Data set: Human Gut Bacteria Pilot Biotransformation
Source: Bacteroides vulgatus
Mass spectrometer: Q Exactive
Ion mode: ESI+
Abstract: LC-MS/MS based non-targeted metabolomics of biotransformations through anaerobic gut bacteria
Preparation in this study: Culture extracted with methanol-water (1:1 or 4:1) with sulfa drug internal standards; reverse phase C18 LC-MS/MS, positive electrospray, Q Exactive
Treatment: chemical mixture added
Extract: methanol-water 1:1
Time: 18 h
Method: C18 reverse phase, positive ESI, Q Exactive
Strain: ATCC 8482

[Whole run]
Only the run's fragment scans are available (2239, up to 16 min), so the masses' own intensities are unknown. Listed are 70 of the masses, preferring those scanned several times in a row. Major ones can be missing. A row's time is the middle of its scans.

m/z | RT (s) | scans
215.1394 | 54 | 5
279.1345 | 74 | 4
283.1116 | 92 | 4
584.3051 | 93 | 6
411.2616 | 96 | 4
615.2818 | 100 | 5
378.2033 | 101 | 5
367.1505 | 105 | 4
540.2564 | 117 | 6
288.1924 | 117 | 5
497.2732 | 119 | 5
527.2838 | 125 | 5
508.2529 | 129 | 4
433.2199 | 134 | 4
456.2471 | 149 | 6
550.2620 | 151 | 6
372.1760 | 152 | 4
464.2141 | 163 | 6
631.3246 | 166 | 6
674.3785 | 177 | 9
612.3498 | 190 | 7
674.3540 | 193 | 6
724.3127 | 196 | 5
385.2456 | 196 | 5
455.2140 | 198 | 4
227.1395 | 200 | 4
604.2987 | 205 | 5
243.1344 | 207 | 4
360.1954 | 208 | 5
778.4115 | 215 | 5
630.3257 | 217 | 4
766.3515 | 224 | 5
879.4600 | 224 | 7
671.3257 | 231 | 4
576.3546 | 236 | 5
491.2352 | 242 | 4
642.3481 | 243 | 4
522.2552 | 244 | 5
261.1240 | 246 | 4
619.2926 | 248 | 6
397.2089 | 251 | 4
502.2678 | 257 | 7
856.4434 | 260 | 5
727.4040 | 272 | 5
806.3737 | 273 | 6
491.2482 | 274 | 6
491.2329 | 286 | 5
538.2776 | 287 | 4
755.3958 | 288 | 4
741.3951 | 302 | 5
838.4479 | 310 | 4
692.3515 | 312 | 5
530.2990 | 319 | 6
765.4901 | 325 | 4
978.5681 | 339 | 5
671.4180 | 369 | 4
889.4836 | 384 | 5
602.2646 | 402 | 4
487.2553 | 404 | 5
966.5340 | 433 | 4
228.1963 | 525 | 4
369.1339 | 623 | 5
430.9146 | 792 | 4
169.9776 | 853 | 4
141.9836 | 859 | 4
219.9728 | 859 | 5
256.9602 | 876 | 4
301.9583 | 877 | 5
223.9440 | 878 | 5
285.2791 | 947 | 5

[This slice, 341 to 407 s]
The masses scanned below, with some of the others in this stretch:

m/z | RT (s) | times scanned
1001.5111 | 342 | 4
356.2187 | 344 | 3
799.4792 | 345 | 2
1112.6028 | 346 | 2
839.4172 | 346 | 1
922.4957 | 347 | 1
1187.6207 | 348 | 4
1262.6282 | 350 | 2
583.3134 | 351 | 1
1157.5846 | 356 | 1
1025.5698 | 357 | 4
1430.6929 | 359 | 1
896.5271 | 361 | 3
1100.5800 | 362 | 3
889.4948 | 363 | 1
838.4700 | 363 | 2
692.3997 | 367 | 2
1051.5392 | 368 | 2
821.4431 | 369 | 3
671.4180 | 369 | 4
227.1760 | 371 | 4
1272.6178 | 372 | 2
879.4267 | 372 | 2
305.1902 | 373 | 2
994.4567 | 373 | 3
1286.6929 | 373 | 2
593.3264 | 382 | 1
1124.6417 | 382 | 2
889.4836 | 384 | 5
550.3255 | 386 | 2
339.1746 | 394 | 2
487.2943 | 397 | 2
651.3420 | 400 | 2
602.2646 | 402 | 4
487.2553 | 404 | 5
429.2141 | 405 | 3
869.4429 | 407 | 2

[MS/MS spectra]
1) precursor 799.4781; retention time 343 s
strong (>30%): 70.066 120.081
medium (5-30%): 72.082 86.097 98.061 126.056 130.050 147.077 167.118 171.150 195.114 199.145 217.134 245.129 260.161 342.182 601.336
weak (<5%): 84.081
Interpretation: Low-mass fragments fit 147.077 C5H11N2O3+, 126.056 C6H8NO2+, 120.081 C8H10N+, 98.061 C5H8NO+, 86.097 C5H12N+. No formula scored well. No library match.

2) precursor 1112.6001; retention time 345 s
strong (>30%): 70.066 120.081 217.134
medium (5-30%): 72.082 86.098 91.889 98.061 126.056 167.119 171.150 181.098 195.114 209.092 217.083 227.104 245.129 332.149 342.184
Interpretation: Low-mass fragments fit 171.150 C9H19N2O+, 126.056 C6H8NO2+, 120.081 C8H10N+. No formula scored well. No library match.

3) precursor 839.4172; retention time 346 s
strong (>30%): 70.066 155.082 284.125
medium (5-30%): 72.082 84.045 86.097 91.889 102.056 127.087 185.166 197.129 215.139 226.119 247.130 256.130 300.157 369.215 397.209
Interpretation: Low-mass fragments fit 155.082 C7H11N2O2+, 127.087 C6H11N2O+, 102.056 C4H8NO2+, 84.045 C4H6NO+. No formula scored well. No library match.

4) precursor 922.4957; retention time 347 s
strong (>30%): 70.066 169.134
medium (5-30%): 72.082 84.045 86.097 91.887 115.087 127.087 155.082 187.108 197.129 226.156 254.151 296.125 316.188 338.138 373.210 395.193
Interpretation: Low-mass fragments fit 169.134 C9H17N2O+, 155.082 C7H11N2O2+, 127.087 C6H11N2O+, 115.087 C5H11N2O+, 86.097 C5H12N+. No formula scored well. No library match.

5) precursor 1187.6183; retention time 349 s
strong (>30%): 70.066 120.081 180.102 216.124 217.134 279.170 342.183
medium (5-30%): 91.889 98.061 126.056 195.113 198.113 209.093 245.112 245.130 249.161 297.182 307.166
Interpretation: Low-mass fragments fit 126.056 C6H8NO2+, 120.081 C8H10N+, 98.061 C5H8NO+. No formula scored well. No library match.

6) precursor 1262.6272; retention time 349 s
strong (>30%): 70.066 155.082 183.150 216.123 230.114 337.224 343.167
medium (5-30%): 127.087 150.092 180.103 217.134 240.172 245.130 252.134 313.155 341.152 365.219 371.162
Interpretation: Low-mass fragments fit 155.082 C7H11N2O2+, 127.087 C6H11N2O+. No formula scored well. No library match.

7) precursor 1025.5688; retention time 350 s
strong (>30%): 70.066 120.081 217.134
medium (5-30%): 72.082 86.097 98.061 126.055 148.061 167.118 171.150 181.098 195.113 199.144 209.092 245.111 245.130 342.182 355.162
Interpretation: Best ion formula, uncertain: C50H77N10O13+.

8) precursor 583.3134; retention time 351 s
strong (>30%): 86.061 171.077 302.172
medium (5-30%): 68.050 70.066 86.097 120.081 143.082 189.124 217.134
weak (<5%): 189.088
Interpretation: Low-mass fragments fit 171.077 C7H11N2O3+, 143.082 C6H11N2O2+, 120.081 C8H10N+, 86.097 C5H12N+, 86.061 C4H8NO+. No formula scored well. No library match.

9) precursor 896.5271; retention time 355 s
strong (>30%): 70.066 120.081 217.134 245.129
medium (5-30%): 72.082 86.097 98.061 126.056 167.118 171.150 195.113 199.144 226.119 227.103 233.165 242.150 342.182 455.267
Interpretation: Peaks explained: 342.182 C19H24N3O3+, 245.129 C14H17N2O2+, 217.134 C13H17N2O+, 120.081 C8H10N+, 98.061 C5H8NO+, 70.066 C4H8N+. Best ion formula, uncertain: C45H70N9O10+.

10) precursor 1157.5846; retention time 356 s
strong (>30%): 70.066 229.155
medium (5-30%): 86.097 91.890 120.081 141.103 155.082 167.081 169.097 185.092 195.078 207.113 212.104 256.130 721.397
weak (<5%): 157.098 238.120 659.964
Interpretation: Best ion formula, uncertain: C53H81N12O17+.

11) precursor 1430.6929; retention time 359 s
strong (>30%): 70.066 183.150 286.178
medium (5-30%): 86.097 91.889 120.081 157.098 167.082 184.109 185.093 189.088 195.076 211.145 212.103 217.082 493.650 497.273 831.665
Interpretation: Low-mass fragments fit 167.082 C8H11N2O2+, 157.098 C7H13N2O2+, 120.081 C8H10N+, 86.097 C5H12N+. No formula scored well. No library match.

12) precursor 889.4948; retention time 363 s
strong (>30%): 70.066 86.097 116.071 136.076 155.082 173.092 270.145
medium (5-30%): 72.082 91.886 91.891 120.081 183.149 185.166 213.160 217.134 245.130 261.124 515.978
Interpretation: Low-mass fragments fit 173.092 C7H13N2O3+, 155.082 C7H11N2O2+, 136.076 C8H10NO+, 116.071 C5H10NO2+, 86.097 C5H12N+. No formula scored well. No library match.

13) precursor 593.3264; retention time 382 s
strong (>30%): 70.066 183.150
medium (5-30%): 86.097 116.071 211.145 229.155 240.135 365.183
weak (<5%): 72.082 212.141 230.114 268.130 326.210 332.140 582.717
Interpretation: Low-mass fragments fit 116.071 C5H10NO2+, 86.097 C5H12N+. No formula scored well. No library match.

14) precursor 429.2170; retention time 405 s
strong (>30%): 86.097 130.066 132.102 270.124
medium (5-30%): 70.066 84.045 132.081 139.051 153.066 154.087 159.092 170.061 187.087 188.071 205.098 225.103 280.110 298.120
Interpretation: Low-mass fragments fit 159.092 C10H11N2+, 132.102 C6H14NO2+, 132.081 C9H10N+, 130.066 C9H8N+, 86.097 C5H12N+. No formula scored well. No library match.

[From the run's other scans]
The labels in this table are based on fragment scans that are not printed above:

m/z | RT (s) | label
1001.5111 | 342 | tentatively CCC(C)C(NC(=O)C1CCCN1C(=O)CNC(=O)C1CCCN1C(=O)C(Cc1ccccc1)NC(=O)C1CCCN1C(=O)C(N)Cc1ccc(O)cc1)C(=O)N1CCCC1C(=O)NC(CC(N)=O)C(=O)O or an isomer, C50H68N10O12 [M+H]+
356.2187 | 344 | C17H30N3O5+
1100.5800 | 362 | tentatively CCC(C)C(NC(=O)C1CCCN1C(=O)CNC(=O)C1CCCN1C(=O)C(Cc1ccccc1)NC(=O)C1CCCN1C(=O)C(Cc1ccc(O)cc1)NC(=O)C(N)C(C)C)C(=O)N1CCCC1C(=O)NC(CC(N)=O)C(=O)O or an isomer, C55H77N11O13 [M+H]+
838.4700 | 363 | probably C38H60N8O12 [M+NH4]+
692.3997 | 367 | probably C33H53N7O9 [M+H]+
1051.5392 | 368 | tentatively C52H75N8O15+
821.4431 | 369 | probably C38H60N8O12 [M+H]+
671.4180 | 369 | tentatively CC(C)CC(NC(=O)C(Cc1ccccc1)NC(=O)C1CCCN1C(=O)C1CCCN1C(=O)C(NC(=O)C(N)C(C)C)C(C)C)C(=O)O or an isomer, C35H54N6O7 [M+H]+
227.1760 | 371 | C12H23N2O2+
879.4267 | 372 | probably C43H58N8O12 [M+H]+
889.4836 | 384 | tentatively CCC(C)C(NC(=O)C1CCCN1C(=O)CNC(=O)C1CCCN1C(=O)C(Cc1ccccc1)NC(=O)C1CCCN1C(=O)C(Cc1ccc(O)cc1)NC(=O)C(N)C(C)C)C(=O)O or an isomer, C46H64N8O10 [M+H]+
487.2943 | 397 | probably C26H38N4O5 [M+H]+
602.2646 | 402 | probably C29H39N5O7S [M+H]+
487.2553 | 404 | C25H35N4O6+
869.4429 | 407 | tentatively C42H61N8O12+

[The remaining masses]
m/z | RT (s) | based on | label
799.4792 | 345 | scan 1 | unlabelled
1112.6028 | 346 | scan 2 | unlabelled
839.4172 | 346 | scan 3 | unlabelled
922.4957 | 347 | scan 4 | unlabelled
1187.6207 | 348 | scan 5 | unlabelled
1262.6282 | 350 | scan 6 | unlabelled
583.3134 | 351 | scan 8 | unlabelled
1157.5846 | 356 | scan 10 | tentatively C53H81N12O17+
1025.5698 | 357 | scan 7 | tentatively C50H77N10O13+
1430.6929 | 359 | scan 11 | unlabelled
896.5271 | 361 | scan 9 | tentatively C45H70N9O10+
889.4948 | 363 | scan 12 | unlabelled
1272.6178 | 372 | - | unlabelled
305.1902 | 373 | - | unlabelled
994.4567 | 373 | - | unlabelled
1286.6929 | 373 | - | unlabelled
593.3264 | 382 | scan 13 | unlabelled
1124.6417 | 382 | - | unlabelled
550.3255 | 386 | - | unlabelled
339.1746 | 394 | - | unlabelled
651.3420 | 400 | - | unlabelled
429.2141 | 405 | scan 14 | unlabelled